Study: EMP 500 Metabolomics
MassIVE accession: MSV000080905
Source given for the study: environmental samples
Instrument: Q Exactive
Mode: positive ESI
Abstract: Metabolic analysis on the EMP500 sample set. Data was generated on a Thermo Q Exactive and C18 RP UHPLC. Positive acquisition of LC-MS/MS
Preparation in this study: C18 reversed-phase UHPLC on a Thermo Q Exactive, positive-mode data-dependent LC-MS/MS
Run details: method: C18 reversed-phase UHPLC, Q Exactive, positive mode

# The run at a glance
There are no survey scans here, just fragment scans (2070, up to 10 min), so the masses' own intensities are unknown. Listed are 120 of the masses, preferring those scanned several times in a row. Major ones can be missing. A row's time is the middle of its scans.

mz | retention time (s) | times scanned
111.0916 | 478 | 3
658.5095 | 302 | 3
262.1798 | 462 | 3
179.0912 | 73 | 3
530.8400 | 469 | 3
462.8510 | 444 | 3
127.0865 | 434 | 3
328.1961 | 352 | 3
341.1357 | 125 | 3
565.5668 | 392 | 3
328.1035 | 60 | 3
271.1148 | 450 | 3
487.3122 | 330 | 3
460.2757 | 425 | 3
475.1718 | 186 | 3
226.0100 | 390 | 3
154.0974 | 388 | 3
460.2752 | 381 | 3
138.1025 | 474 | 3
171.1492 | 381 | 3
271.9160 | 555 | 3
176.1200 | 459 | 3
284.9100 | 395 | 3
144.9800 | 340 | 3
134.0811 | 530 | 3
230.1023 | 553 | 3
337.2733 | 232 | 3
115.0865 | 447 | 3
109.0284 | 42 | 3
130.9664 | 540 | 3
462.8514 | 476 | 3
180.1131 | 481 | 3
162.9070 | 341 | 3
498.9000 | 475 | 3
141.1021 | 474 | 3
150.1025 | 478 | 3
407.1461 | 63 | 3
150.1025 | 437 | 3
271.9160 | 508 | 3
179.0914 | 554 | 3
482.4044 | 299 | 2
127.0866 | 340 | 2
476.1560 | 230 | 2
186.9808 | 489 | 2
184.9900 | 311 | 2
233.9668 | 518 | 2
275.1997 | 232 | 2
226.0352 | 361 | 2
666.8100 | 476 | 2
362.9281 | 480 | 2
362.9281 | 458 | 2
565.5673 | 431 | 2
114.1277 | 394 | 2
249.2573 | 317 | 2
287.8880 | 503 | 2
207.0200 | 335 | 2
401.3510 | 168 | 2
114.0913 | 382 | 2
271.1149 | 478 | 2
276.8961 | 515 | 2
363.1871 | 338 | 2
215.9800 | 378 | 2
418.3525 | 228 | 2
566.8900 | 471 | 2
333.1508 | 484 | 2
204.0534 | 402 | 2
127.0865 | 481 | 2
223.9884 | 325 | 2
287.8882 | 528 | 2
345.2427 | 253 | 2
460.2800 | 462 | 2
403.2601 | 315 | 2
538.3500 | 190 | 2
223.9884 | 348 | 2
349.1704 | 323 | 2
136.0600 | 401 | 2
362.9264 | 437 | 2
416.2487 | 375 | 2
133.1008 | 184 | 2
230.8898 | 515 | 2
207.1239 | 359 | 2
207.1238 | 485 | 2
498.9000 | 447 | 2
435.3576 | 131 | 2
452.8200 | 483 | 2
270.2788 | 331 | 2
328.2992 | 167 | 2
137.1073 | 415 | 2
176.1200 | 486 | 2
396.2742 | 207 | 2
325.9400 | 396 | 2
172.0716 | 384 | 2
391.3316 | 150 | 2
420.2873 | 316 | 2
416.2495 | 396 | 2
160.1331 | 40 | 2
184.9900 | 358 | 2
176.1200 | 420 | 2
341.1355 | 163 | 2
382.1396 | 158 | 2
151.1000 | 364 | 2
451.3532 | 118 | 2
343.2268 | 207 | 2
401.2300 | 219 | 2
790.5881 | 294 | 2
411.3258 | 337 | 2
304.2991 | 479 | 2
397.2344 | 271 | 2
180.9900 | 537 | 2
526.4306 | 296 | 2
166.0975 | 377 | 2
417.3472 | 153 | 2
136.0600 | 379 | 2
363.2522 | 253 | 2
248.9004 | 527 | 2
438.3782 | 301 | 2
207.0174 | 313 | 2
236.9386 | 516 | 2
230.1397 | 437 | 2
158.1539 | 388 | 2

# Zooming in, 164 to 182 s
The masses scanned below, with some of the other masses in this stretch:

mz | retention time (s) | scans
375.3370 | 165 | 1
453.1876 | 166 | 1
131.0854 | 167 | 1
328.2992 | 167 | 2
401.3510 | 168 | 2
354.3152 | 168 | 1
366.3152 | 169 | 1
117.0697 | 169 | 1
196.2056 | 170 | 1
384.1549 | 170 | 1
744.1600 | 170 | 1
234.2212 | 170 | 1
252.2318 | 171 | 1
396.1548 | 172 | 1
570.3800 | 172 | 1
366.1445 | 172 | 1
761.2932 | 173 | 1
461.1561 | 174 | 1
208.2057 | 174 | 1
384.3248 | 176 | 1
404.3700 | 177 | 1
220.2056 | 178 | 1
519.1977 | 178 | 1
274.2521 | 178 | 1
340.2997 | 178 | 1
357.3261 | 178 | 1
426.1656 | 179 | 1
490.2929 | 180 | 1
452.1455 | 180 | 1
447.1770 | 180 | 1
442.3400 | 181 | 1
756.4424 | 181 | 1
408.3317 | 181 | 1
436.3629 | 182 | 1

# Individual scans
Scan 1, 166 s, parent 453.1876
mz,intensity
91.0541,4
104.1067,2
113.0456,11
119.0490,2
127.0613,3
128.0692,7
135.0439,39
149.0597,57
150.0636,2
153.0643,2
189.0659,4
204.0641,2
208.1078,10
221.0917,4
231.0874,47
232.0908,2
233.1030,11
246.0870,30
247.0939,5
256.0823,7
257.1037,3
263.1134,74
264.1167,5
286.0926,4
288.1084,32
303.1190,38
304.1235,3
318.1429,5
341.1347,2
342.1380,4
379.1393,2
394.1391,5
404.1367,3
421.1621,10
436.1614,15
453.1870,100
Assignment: Ion C22H25N6O5+, likely [M+H]+ of C22H24N6O5; structure open. Confidence 0.91.
Peaks:
453.1870 precursor
436.1614 C22H22N5O5+
421.1621 C21H21N6O4+
394.1391 C21H20N3O5+
303.1190 C13H15N6O3+
288.1084 C13H14N5O3+
286.0926 C13H12N5O3+
263.1134 C12H15N4O3+
256.0823 C12H10N5O2+
247.0939 C10H11N6O2+
246.0870 C12H12N3O3+
233.1030 C11H13N4O2+
231.0874 C11H11N4O2+
221.0917 C11H13N2O3+
208.1078 C10H14N3O2+
189.0659 C10H9N2O2+
149.0597 C9H9O2+
135.0439 C8H7O2+
91.0541 C7H7+

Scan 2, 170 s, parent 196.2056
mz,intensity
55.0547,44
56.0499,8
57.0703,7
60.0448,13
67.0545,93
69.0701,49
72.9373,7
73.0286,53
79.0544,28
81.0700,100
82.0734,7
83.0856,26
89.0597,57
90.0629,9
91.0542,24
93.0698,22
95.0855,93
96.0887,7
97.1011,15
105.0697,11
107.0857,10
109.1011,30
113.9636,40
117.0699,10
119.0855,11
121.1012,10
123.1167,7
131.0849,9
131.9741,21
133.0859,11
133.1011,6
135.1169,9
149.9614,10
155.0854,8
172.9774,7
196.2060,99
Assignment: Ion formula C13H26N+; adduct and structure open. Confidence 1.00.
Peaks:
196.2060 precursor
123.1167 C9H15+
109.1011 C8H13+
107.0857 C8H11+
97.1011 C7H13+
95.0855 C7H11+
93.0698 C7H9+
83.0856 C6H11+
81.0700 C6H9+
79.0544 C6H7+
69.0701 C5H9+
67.0545 C5H7+
57.0703 C4H9+
56.0499 C3H6N+
55.0547 C4H7+

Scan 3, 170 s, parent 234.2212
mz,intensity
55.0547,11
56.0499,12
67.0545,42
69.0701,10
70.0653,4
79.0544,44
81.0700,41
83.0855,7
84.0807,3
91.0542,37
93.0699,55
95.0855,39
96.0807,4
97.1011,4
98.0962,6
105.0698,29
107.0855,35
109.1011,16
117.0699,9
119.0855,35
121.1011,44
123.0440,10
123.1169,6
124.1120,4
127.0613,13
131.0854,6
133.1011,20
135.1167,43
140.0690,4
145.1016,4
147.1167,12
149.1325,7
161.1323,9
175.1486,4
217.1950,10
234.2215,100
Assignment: Ion formula C16H28N+; adduct and structure open. Confidence 1.00.
Peaks:
234.2215 precursor
217.1950 C16H25+
175.1486 C13H19+
161.1323 C12H17+
149.1325 C11H17+
147.1167 C11H15+
135.1167 C10H15+
133.1011 C10H13+
124.1120 C8H14N+
123.1169 C9H15+
121.1011 C9H13+
119.0855 C9H11+
117.0699 C9H9+
109.1011 C8H13+
107.0855 C8H11+
105.0698 C8H9+
98.0962 C6H12N+
97.1011 C7H13+
96.0807 C6H10N+
95.0855 C7H11+
93.0699 C7H9+
91.0542 C7H7+
84.0807 C5H10N+
83.0855 C6H11+
81.0700 C6H9+
79.0544 C6H7+
70.0653 C4H8N+
69.0701 C5H9+
67.0545 C5H7+
56.0499 C3H6N+
55.0547 C4H7+

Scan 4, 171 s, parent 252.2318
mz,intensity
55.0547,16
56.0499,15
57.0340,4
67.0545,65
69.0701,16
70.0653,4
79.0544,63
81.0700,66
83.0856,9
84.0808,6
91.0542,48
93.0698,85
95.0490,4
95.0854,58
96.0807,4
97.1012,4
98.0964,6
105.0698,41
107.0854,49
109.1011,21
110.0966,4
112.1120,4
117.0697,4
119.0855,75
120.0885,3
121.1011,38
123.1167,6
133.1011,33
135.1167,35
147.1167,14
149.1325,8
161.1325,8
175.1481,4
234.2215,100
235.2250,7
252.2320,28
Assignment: Ion C16H30NO+, likely [M+H]+ of C16H29NO; structure open. Confidence 0.86.
Peaks:
252.2320 precursor
234.2215 C16H28N+
175.1481 C13H19+
149.1325 C11H17+
135.1167 C10H15+
133.1011 C10H13+
123.1167 C9H15+
121.1011 C9H13+
119.0855 C9H11+
109.1011 C8H13+
107.0854 C8H11+
105.0698 C8H9+
98.0964 C6H12N+
97.1012 C7H13+
95.0854 C7H11+
93.0698 C7H9+
91.0542 C7H7+
84.0808 C5H10N+
83.0856 C6H11+
81.0700 C6H9+
79.0544 C6H7+
70.0653 C4H8N+
69.0701 C5H9+
67.0545 C5H7+
57.0340 C3H5O+
56.0499 C3H6N+
55.0547 C4H7+

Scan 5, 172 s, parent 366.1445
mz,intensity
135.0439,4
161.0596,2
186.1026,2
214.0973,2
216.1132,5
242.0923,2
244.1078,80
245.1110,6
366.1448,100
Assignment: Ion formula C20H20N3O4+; adduct and structure open. Confidence 1.00. Likely class: Benzodioxoles.
Peaks:
366.1448 precursor
244.1078 C13H14N3O2+
216.1132 C12H14N3O+
135.0439 C8H7O2+

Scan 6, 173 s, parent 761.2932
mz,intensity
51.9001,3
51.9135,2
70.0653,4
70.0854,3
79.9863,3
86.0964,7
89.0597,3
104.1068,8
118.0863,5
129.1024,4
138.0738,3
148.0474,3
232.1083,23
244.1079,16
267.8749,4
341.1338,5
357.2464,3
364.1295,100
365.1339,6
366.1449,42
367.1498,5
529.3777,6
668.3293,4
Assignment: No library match. No confident formula. Fragments with one fitting formula: 104.1068 C5H14NO+, 86.0964 C5H12N+.

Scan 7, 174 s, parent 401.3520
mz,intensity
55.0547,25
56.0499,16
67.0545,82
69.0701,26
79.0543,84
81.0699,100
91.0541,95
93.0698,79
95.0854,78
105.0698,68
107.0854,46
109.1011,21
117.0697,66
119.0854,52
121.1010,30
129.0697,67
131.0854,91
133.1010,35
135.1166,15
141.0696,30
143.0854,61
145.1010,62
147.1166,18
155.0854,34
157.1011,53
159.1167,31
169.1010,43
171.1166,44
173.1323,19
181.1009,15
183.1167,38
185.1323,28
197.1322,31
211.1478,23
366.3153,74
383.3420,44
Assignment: Ion C26H45N2O+, likely [M+H]+ of C26H44N2O; structure open. Confidence 0.74.
Peaks:
383.3420 C26H43N2+
366.3153 C26H40N+
211.1478 C16H19+
197.1322 C15H17+
185.1323 C14H17+
183.1167 C14H15+
181.1009 C14H13+
173.1323 C13H17+
171.1166 C13H15+
169.1010 C13H13+
159.1167 C12H15+
157.1011 C12H13+
155.0854 C12H11+
147.1166 C11H15+
145.1010 C11H13+
143.0854 C11H11+
141.0696 C11H9+
135.1166 C10H15+
133.1010 C10H13+
131.0854 C10H11+
129.0697 C10H9+
121.1010 C9H13+
119.0854 C9H11+
117.0697 C9H9+
109.1011 C8H13+
107.0854 C8H11+
105.0698 C8H9+
95.0854 C7H11+
93.0698 C7H9+
91.0541 C7H7+
81.0699 C6H9+
79.0543 C6H7+
69.0701 C5H9+
67.0545 C5H7+
56.0499 C3H6N+
55.0547 C4H7+

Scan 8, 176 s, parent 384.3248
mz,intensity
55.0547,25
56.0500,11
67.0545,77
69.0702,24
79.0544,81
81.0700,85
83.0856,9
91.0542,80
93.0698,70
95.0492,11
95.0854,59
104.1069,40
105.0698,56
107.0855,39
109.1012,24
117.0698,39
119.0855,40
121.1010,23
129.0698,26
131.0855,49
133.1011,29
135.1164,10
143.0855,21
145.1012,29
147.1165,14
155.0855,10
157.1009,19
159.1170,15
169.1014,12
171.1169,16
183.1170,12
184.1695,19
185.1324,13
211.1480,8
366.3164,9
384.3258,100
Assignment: Ion formula C26H42NO+; adduct and structure open. Confidence 0.99.
Peaks:
384.3258 precursor
366.3164 C26H40N+
211.1480 C16H19+
185.1324 C14H17+
184.1695 C11H22NO+
183.1170 C14H15+
171.1169 C13H15+
169.1014 C13H13+
159.1170 C12H15+
157.1009 C12H13+
155.0855 C12H11+
147.1165 C11H15+
145.1012 C11H13+
143.0855 C11H11+
135.1164 C10H15+
133.1011 C10H13+
131.0855 C10H11+
129.0698 C10H9+
121.1010 C9H13+
119.0855 C9H11+
117.0698 C9H9+
109.1012 C8H13+
107.0855 C8H11+
105.0698 C8H9+
104.1069 C5H14NO+
95.0854 C7H11+
95.0492 C6H7O+
93.0698 C7H9+
91.0542 C7H7+
83.0856 C6H11+
81.0700 C6H9+
79.0544 C6H7+
69.0702 C5H9+
67.0545 C5H7+
56.0500 C3H6N+
55.0547 C4H7+

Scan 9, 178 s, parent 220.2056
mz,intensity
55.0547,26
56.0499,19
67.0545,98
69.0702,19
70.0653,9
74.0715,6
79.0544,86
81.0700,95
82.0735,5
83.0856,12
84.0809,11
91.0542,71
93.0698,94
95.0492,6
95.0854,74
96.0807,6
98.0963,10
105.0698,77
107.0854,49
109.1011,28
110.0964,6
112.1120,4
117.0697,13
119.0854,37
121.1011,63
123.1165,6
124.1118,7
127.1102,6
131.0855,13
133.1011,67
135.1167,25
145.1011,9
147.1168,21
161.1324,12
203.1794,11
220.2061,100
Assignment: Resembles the [M+H]+ spectrum of b-Caryophyllene oxide (C=C1CCC2OC2(C)CCC2C1CC2(C)C, m/z 221.1900); the precursor differs by +HN -O. So [M+H]+ of C15H25N. Reads as O replaced by NH (such as acid to amide). The link is tentative.
Peaks:
220.2061 precursor
203.1794 C15H23+
161.1324 C12H17+
147.1168 C11H15+
135.1167 C10H15+
133.1011 C10H13+
124.1118 C8H14N+
123.1165 C9H15+
121.1011 C9H13+
119.0854 C9H11+
117.0697 C9H9+
110.0964 C7H12N+
109.1011 C8H13+
107.0854 C8H11+
105.0698 C8H9+
96.0807 C6H10N+
95.0854 C7H11+
93.0698 C7H9+
91.0542 C7H7+
84.0809 C5H10N+
83.0856 C6H11+
81.0700 C6H9+
79.0544 C6H7+
70.0653 C4H8N+
69.0702 C5H9+
67.0545 C5H7+
55.0547 C4H7+

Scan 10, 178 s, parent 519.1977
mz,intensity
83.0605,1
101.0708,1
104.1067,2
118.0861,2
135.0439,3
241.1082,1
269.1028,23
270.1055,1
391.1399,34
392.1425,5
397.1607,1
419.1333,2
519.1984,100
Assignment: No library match. Ranked ion formulas (unconfirmed): C25H31N2O10+, score 0.21; C26H35N2O5S2+, score 0.13. Fragments with one fitting formula: 118.0861 C5H12NO2+.

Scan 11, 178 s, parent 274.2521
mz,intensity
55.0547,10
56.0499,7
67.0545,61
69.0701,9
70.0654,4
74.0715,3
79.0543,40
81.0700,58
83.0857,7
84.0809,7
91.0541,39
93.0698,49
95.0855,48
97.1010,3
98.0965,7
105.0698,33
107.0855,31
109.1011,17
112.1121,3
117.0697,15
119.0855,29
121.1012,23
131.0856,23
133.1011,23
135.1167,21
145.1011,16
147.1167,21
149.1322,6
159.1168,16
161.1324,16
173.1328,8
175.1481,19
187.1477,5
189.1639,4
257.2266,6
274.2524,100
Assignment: [M+H]+ of C19H31N; a weak lead is nonadeca-4,7,10,13,16-pentaen-1-amine, CCC=CCC=CCC=CCC=CCC=CCCCN or something close to it. Confidence 0.59.
Peaks:
274.2524 precursor
257.2266 C19H29+
189.1639 C14H21+
187.1477 C14H19+
175.1481 C13H19+
173.1328 C13H17+
161.1324 C12H17+
159.1168 C12H15+
149.1322 C11H17+
147.1167 C11H15+
145.1011 C11H13+
135.1167 C10H15+
133.1011 C10H13+
131.0856 C10H11+
121.1012 C9H13+
119.0855 C9H11+
117.0697 C9H9+
112.1121 C7H14N+
109.1011 C8H13+
107.0855 C8H11+
105.0698 C8H9+
98.0965 C6H12N+
97.1010 C7H13+
95.0855 C7H11+
93.0698 C7H9+
91.0541 C7H7+
84.0809 C5H10N+
83.0857 C6H11+
81.0700 C6H9+
79.0543 C6H7+
70.0654 C4H8N+
69.0701 C5H9+
67.0545 C5H7+
56.0499 C3H6N+
55.0547 C4H7+

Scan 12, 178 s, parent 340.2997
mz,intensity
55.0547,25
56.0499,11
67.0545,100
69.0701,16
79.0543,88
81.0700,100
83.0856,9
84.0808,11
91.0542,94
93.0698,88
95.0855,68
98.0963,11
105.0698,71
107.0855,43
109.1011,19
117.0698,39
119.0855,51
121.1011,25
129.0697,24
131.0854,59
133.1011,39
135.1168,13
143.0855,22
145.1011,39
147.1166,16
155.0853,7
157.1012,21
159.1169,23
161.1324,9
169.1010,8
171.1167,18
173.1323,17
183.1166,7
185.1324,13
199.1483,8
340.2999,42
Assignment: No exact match. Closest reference: Conessine, CC1C2CCC3C4CC=C5CC(N(C)C)CCC5(C)C4CCC32CN1C ([M+H]+ 357.3264), shifted by -17.0265 (-H3N). That gives C24H38N+. Likely change: ammonia lost, in the source or from an ammonium adduct. Treat the relationship as a lead only.
Peaks:
340.2999 precursor
199.1483 C15H19+
185.1324 C14H17+
173.1323 C13H17+
171.1167 C13H15+
161.1324 C12H17+
159.1169 C12H15+
157.1012 C12H13+
147.1166 C11H15+
145.1011 C11H13+
143.0855 C11H11+
135.1168 C10H15+
133.1011 C10H13+
131.0854 C10H11+
129.0697 C10H9+
121.1011 C9H13+
119.0855 C9H11+
117.0698 C9H9+
109.1011 C8H13+
107.0855 C8H11+
105.0698 C8H9+
95.0855 C7H11+
93.0698 C7H9+
91.0542 C7H7+
84.0808 C5H10N+
83.0856 C6H11+
81.0700 C6H9+
79.0543 C6H7+
69.0701 C5H9+
67.0545 C5H7+
55.0547 C4H7+

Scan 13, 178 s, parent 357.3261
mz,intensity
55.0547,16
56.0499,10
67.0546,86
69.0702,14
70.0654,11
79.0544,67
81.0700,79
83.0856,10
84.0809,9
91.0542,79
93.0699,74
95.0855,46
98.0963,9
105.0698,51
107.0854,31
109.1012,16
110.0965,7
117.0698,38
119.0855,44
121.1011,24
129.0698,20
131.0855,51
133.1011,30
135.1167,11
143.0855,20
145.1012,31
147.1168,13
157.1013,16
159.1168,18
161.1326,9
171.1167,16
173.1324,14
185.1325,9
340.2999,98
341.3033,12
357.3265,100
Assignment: Ion C24H41N2+, likely [M+H]+ of C24H40N2; structure open. Confidence 0.98.
Peaks:
357.3265 precursor
340.2999 C24H38N+
185.1325 C14H17+
173.1324 C13H17+
171.1167 C13H15+
161.1326 C12H17+
159.1168 C12H15+
157.1013 C12H13+
147.1168 C11H15+
145.1012 C11H13+
143.0855 C11H11+
135.1167 C10H15+
133.1011 C10H13+
131.0855 C10H11+
129.0698 C10H9+
121.1011 C9H13+
119.0855 C9H11+
117.0698 C9H9+
110.0965 C7H12N+
109.1012 C8H13+
107.0854 C8H11+
105.0698 C8H9+
98.0963 C6H12N+
95.0855 C7H11+
93.0699 C7H9+
91.0542 C7H7+
84.0809 C5H10N+
83.0856 C6H11+
81.0700 C6H9+
79.0544 C6H7+
70.0654 C4H8N+
69.0702 C5H9+
67.0546 C5H7+
56.0499 C3H6N+
55.0547 C4H7+

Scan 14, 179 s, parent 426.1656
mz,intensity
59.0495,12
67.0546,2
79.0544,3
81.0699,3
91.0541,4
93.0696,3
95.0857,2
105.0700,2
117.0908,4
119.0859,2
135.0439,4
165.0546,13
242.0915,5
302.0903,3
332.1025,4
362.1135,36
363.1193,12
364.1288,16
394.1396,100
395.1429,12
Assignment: Ion C22H24N3O6+, likely [M+H]+ of C22H23N3O6; structure open. Confidence 0.99.
Peaks:
394.1396 C21H20N3O5+
364.1288 C20H18N3O4+
362.1135 C20H16N3O4+
242.0915 C13H12N3O2+
165.0546 C9H9O3+
135.0439 C8H7O2+
59.0495 C3H7O+

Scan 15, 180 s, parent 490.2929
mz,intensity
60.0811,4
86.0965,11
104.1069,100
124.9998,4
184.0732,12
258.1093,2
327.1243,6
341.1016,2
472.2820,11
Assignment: Ion C24H45NO7P+, likely [M+H]+ of C24H44NO7P; structure open. Confidence 0.94. Likely class: Glycerophospholipids.
Peaks:
472.2820 C24H43NO6P+
184.0732 C5H15NO4P+
124.9998 C2H6O4P+
104.1069 C5H14NO+
86.0965 C5H12N+
60.0811 C3H10N+

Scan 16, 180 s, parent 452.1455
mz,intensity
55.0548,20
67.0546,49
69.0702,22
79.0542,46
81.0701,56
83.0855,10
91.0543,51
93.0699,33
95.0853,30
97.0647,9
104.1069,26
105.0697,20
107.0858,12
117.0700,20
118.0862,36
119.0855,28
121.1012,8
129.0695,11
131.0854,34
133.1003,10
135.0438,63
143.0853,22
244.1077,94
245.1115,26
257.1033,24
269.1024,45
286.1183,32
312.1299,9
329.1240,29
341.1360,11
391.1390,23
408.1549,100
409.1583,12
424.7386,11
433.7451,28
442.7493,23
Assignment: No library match. Ranked ion formulas (unconfirmed): C18H27N3NaO7S+, score 0.12. Mass differences fit CO2 to 408.1549. Fragments with one fitting formula: 143.0853 C11H11+, 131.0854 C10H11+, 129.0695 C10H9+, 121.1012 C9H13+, 119.0855 C9H11+, 118.0862 C5H12NO2+, 117.0700 C9H9+, 107.0858 C8H11+, 105.0697 C8H9+, 104.1069 C5H14NO+, 97.0647 C6H9O+, 95.0853 C7H11+, 93.0699 C7H9+, 91.0543 C7H7+, 83.0855 C6H11+, 81.0701 C6H9+, 79.0542 C6H7+, 69.0702 C5H9+, 67.0546 C5H7+, 55.0548 C4H7+.

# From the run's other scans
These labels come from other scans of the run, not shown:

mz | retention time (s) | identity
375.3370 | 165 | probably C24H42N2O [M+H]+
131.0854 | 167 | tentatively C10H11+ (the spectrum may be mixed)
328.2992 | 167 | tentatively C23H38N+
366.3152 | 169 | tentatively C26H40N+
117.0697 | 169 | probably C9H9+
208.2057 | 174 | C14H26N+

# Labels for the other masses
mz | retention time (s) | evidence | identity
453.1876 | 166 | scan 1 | probably C22H24N6O5 [M+H]+
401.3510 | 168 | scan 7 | probably C26H44N2O [M+H]+
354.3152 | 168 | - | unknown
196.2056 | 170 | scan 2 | C13H26N+
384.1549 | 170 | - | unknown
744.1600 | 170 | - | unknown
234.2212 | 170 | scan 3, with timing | probably [M+H-H2O]+ of the molecule that gives 252.2318 (C16H29NO)
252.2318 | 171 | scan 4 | probably C16H29NO [M+H]+
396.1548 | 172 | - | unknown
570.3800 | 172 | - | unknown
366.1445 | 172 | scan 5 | C20H20N3O4+
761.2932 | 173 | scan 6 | unknown
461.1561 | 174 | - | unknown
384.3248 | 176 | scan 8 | C26H42NO+
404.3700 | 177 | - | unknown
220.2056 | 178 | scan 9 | probably C15H25N [M+H]+
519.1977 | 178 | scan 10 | unknown
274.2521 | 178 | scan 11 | tentatively nonadeca-4,7,10,13,16-pentaen-1-amine or an isomer, C19H31N [M+H]+
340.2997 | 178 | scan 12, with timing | probably [M+H-NH3]+ of the molecule that gives 357.3261 (C24H40N2)
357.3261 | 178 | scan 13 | probably C24H40N2 [M+H]+
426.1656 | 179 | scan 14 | probably C22H23N3O6 [M+H]+
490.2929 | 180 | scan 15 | probably C24H44NO7P [M+H]+
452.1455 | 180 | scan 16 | unknown
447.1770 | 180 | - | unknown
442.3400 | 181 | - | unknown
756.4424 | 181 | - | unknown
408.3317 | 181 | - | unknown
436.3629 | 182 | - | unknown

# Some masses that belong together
- At 171 s, 2 masses probably come from one molecule, C16H29NO: 252.2318 [M+H]+ and 234.2212 [M+H-H2O]+.
- At 178 s, 2 masses probably come from one molecule, C24H40N2: 357.3261 [M+H]+ and 340.2997 [M+H-NH3]+.